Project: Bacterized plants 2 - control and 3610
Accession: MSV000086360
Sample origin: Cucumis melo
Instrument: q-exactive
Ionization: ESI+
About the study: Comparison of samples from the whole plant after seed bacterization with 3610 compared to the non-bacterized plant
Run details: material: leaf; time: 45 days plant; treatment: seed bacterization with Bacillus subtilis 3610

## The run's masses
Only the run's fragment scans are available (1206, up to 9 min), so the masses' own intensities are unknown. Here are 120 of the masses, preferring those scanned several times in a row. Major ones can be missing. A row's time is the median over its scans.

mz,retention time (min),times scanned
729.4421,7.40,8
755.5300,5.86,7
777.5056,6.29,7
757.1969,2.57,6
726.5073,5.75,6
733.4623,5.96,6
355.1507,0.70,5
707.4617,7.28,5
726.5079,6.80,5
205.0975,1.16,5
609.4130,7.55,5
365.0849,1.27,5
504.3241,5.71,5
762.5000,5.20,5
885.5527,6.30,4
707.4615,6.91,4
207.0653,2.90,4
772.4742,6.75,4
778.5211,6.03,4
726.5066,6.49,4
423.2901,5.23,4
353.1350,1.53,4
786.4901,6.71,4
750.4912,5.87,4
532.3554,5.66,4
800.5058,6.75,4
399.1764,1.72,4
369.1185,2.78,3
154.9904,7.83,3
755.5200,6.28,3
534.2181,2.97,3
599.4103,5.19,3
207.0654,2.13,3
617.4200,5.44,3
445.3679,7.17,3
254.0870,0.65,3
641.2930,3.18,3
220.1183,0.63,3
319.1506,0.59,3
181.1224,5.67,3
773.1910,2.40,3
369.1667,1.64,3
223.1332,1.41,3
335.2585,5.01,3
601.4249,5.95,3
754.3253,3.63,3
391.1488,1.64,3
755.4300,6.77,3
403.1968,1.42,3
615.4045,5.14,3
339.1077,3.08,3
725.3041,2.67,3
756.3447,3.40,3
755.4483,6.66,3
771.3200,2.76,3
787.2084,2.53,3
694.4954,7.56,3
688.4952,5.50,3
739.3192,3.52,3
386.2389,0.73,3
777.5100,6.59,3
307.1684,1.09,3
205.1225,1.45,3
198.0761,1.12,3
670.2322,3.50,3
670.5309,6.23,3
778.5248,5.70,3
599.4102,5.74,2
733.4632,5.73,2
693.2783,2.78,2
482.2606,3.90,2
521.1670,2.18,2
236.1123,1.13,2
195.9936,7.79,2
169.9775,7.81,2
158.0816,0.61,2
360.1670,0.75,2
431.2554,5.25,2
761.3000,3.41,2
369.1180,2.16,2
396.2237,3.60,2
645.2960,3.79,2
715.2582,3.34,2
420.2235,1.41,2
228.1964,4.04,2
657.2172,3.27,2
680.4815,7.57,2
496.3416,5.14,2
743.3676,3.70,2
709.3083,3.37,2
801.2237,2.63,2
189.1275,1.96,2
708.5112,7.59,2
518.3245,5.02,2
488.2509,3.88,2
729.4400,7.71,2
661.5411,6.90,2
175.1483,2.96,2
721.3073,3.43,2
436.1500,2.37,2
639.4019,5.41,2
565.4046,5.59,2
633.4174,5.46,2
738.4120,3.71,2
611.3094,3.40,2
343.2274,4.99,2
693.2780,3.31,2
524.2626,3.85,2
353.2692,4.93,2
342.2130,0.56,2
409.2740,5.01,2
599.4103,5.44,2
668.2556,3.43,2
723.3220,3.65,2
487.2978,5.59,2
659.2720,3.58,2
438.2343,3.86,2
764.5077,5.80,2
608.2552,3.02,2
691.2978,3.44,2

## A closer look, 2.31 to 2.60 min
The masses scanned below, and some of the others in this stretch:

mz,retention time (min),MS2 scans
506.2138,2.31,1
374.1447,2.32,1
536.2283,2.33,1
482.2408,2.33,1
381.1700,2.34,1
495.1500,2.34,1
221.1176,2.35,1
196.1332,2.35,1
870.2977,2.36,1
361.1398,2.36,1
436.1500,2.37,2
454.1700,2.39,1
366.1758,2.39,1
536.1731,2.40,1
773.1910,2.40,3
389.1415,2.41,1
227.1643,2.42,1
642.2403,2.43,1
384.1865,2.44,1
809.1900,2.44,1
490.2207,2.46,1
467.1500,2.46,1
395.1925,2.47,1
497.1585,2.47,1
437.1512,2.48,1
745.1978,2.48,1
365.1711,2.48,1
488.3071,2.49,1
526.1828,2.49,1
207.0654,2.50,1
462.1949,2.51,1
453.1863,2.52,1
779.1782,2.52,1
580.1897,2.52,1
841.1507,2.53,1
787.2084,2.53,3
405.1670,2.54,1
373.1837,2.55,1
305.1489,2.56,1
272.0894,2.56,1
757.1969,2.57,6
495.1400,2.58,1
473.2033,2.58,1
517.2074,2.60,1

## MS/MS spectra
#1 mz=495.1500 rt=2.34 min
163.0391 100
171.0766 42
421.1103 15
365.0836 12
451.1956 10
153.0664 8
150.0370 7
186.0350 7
Low-mass fragments fit 171.0766 C7H11N2O3+, 153.0664 C7H9N2O2+. No confident formula. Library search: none.

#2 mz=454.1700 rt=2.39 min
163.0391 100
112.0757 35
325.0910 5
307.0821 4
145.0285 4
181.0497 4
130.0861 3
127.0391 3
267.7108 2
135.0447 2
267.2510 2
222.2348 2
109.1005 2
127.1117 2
Low-mass fragments fit 112.0757 C6H10NO+. Candidate ion formulas, none certain: C21H28NO10+, score 0.32. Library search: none.

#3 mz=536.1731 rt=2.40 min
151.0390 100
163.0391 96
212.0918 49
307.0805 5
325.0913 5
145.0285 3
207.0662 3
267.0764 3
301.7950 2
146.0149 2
Candidate ion formulas, none certain: C20H30N3O14+, score 0.26; C23H31NNaO12+, score 0.11. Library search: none.

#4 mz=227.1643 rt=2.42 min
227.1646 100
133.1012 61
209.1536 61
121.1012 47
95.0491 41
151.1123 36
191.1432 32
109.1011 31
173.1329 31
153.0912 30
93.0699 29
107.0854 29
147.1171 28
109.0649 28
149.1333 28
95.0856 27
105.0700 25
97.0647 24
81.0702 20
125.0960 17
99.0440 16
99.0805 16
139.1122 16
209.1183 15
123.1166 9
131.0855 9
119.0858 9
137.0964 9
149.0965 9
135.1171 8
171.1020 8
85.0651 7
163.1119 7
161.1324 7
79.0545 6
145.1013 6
Assigned ions: 209.1536 C13H21O2+, 133.1012 C10H13+, 121.1012 C9H13+. Ion C13H23O3+, likely [M+H]+ of C13H22O3; structure open.

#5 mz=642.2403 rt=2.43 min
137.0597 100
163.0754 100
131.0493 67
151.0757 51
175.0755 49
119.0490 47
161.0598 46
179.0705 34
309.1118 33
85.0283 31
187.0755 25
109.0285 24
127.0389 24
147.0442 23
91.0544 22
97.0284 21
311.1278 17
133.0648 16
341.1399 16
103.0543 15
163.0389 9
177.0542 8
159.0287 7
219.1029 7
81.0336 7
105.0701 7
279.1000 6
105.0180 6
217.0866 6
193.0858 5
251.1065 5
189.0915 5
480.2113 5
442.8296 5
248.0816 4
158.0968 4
Peaks explained: 175.0755 C11H11O2+, 163.0754 C10H11O2+, 151.0757 C9H11O2+, 137.0597 C8H9O2+, 131.0493 C9H7O+, 119.0490 C8H7O+. Ion C29H40NO15+, likely [M+NH4]+ of C29H36O15; structure open.
Candidates for C29H36O15 [M+NH4]+, with the chance of each: COc1cc(C=CCO)ccc1OC(CO)C(O)c1ccc(OC2OC(COC(=O)CC(=O)O)C(O)C(O)C2O)c(OC)c1 (in silico), p=0.06 | COc1cc(C(OC2OC(COC(=O)CC(=O)O)C(O)C(O)C2O)C(CO)Oc2ccc(C=CCO)cc2OC)ccc1O (in silico), p=0.04 | other, p=0.90

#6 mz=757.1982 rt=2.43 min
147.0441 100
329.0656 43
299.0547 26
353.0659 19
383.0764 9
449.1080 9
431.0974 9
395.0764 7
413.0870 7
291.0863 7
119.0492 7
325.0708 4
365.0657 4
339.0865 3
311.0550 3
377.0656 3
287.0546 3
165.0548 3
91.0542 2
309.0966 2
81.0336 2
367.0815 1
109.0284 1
Fragment formulas: 329.0656 C17H13O7+, 147.0441 C9H7O2+. Isoorientin 2''-[p-coumaroyl-(->6)-glucoside], O=C(C=Cc1ccc(O)cc1)OCC1OC(OC2C(c3c(O)cc4oc(-c5ccc(O)c(O)c5)cc(=O)c4c3O)OC(CO)C(O)C2O)C(O)C(O)C1O or a close isomer (C36H36O18, [M+H]+). Class: Flavonoids.
Candidates for C36H36O18 [M+H]+, with the chance of each: Isoorientin 2''-[p-coumaroyl-(->6)-glucoside], O=C(C=Cc1ccc(O)cc1)OCC1OC(OC2C(c3c(O)cc4oc(-c5ccc(O)c(O)c5)cc(=O)c4c3O)OC(CO)C(O)C2O)C(O)C(O)C1O, p=0.10 | O=C(C=Cc1ccc(O)cc1)OCC1OC(Oc2cc3oc(-c4ccc(O)c(O)c4)cc(=O)c3c(O)c2C2OC(CO)C(O)C(O)C2O)C(O)C(O)C1O (in silico), p=0.07 | other, p=0.83

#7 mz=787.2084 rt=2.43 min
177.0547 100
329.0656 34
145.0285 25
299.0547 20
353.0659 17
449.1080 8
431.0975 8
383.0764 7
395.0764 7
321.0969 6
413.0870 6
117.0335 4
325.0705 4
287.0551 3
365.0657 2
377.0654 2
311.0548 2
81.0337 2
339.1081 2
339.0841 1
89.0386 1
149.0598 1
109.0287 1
COc1cc(C=CC(=O)OCC2OC(OC3C(c4c(O)cc5oc(-c6ccc(O)c(O)c6)cc(=O)c5c4O)OC(CO)C(O)C3O)C(O)C(O)C2O)ccc1O or a close isomer (C37H38O19, [M+H]+). Class: Flavonoids.
Candidates for C37H38O19 [M+H]+, with the chance of each: COc1cc(C=CC(=O)OCC2OC(OC3C(c4c(O)cc5oc(-c6ccc(O)c(O)c6)cc(=O)c5c4O)OC(CO)C(O)C3O)C(O)C(O)C2O)ccc1O, p=0.19 | 7-O-(6-feruoylglucosyl)isoorientin, COc1cc(C=CC(=O)OCC2OC(Oc3cc4oc(-c5ccc(O)c(O)c5)cc(=O)c4c(O)c3C3OC(CO)C(O)C(O)C3O)C(O)C(O)C2O)ccc1O, p=0.08 | other, p=0.73

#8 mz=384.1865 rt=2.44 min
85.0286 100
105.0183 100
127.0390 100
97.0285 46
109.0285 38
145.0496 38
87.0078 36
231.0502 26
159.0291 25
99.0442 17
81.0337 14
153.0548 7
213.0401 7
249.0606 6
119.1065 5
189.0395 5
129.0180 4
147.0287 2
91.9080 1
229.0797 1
Ion C15H30NO10+, likely [M+NH4]+ of C15H26O10; structure open.
Candidates for C15H26O10 [M+NH4]+, with the chance of each: CCCCOCCOC1OC(COC(=O)CC(=O)O)C(O)C(O)C1O (in silico), p=0.19 | other, p=0.81

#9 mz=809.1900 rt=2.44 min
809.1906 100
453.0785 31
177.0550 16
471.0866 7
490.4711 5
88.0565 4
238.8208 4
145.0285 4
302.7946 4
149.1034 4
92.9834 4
COc1cc(C=CC(=O)OCC2OC(OC3C(c4c(O)cc5oc(-c6ccc(O)c(O)c6)cc(=O)c5c4O)OC(CO)C(O)C3O)C(O)C(O)C2O)ccc1O or a close isomer (C37H38O19, [M+Na]+). This ion alone may not settle the call.

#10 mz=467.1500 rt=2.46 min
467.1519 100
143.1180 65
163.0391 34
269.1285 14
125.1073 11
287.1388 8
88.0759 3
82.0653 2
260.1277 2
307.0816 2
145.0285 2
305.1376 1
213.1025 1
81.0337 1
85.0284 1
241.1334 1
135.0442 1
Low-mass fragments fit 143.1180 C7H15N2O+, 125.1073 C7H13N2+. Candidate ion formulas, none certain: C17H27N2O13+, score 0.31. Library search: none.

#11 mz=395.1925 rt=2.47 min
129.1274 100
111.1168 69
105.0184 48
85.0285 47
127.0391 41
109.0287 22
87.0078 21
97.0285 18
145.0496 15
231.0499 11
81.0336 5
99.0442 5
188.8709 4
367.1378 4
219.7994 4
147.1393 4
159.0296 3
Ion C17H31O10+, likely [M+H]+ of C17H30O10; structure open.

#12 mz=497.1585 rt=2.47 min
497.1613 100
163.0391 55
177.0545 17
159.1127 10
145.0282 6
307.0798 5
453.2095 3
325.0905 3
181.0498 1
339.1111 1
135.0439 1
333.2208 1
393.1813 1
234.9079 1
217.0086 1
Low-mass fragments fit 159.1127 C7H15N2O2+. Candidate ion formulas, none certain: C22H29N2O9S+, score 0.25. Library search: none.

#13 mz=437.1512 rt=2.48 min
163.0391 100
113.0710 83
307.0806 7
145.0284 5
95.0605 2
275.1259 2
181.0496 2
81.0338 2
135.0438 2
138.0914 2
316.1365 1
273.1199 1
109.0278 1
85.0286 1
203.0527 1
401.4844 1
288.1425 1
Low-mass fragments fit 113.0710 C5H9N2O+. Candidate ion formulas, none certain: C15H25N4O11+, score 0.17. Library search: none.

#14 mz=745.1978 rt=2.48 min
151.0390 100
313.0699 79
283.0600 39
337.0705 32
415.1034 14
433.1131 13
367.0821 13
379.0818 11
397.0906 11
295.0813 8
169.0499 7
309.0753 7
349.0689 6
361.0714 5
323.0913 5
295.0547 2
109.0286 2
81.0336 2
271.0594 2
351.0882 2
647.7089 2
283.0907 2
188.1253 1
Fragment formulas: 313.0699 C17H13O6+, 283.0600 C16H11O5+, 151.0390 C8H7O3+. Ion C35H37O18+, likely [M+H]+ of C35H36O18; structure open.
Candidates for C35H36O18 [M+H]+, with the chance of each: COc1cc(C(=O)OCC2OC(OC3C(c4c(O)cc5oc(-c6ccc(O)cc6)cc(=O)c5c4O)OC(CO)C(O)C3O)C(O)C(O)C2O)ccc1O (in silico), p=0.10 | other, p=0.90

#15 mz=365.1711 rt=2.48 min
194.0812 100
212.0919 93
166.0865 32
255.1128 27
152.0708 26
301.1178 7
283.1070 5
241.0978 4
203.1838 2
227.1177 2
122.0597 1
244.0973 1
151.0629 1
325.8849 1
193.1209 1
Ion formula probably C18H25N2O6+.

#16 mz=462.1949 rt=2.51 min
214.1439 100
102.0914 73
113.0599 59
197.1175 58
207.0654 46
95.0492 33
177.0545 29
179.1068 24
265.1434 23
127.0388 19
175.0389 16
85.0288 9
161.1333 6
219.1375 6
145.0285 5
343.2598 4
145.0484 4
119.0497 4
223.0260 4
Low-mass fragments fit 127.0388 C6H7O3+, 113.0599 C6H9O2+, 102.0914 C5H12NO+, 95.0492 C6H7O+, 85.0288 C4H5O2+. Candidate ion formulas, none certain: C18H33NNaO11+, score 0.50; C24H32NO6S+, score 0.49. Top candidate: [M+Na]+ of C18H33NO11. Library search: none.

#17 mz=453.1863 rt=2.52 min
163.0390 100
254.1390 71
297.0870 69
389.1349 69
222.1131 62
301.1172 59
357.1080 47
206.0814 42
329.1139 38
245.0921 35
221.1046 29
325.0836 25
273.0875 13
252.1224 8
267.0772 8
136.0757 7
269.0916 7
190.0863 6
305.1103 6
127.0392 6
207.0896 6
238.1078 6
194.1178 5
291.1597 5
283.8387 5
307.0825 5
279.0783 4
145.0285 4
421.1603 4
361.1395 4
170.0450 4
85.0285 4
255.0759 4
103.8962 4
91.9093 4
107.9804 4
Ion formula probably C21H29N2O9+.

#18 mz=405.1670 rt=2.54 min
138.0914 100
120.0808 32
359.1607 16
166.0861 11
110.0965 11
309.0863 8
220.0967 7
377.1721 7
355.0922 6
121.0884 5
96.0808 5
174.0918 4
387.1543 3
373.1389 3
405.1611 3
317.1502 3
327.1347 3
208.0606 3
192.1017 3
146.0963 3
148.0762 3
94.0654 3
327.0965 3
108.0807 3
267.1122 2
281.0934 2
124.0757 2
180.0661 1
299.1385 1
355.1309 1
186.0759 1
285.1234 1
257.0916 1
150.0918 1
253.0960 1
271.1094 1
Losses from the precursor: CH2O2 to 359.1607. Low-mass fragments fit 138.0914 C8H12NO+, 120.0808 C8H10N+, 110.0965 C7H12N+, 96.0808 C6H10N+. Often a marker: 120.0808 (phenylalanine immonium); isomers are possible. Candidate ion formulas, none certain: C20H25N2O7+, score 0.61. Top candidate: [M+H]+ of C20H24N2O7. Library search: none.

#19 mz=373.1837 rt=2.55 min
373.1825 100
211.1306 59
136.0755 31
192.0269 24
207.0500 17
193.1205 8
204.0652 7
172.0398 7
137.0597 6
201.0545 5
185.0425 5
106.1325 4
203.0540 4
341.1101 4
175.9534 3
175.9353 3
Losses from the precursor: C6H10O5 to 211.1306, C6H12O6 to 193.1205. Fragment formulas: 211.1306 C10H20NaO3+, 207.0500 C7H11O7+, 193.1205 C10H18NaO2+, 185.0425 C6H10NaO5+, 137.0597 C8H9O2+. Ion formula probably C16H30NaO8+.

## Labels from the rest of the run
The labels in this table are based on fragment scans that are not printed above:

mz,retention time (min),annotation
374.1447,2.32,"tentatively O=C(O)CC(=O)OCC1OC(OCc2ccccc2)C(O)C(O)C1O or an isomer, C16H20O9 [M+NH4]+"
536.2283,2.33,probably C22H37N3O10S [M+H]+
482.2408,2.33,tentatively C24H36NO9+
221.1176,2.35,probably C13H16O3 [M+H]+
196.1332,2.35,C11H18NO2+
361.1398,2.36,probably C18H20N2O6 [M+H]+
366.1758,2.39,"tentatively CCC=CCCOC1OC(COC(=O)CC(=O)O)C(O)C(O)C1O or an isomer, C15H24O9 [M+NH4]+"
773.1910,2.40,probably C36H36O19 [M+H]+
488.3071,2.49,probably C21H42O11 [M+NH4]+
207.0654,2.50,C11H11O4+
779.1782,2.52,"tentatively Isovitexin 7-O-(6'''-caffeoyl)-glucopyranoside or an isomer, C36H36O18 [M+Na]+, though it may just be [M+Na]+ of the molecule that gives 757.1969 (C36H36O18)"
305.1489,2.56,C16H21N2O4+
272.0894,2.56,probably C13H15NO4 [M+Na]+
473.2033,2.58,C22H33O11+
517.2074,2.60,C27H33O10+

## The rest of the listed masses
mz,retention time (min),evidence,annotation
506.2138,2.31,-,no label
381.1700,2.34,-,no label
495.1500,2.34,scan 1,no label
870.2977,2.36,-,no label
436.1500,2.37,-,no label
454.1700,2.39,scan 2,no label
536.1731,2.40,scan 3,no label
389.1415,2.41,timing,probably [M+Na]+ of the molecule that gives 384.1865 (C15H26O10)
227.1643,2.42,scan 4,probably C13H22O3 [M+H]+
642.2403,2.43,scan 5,probably C29H36O15 [M+NH4]+
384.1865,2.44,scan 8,probably C15H26O10 [M+NH4]+
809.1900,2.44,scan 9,"likely COc1cc(C=CC(=O)OCC2OC(OC3C(c4c(O)cc5oc(-c6ccc(O)c(O)c6)cc(=O)c5c4O)OC(CO)C(O)C3O)C(O)C(O)C2O)ccc1O or an isomer, C37H38O19 [M+Na]+"
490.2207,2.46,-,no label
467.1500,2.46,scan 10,no label
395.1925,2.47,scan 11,probably C17H30O10 [M+H]+
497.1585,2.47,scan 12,no label
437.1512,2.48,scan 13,no label
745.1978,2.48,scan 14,probably C35H36O18 [M+H]+
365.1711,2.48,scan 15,tentatively C18H25N2O6+
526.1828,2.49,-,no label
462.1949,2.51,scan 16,no label
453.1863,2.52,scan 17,tentatively C21H29N2O9+
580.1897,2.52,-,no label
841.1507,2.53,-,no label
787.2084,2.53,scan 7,"COc1cc(C=CC(=O)OCC2OC(OC3C(c4c(O)cc5oc(-c6ccc(O)c(O)c6)cc(=O)c5c4O)OC(CO)C(O)C3O)C(O)C(O)C2O)ccc1O or an isomer, C37H38O19 [M+H]+"
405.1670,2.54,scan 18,no label
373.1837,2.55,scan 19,tentatively C16H30NaO8+
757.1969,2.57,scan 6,"Isoorientin 2''-[p-coumaroyl-(->6)-glucoside] or an isomer, C36H36O18 [M+H]+"
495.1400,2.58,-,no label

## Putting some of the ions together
- At 2.44 min, 2 masses probably come from one molecule, C15H26O10: 384.1865 [M+NH4]+ and 389.1415 [M+Na]+.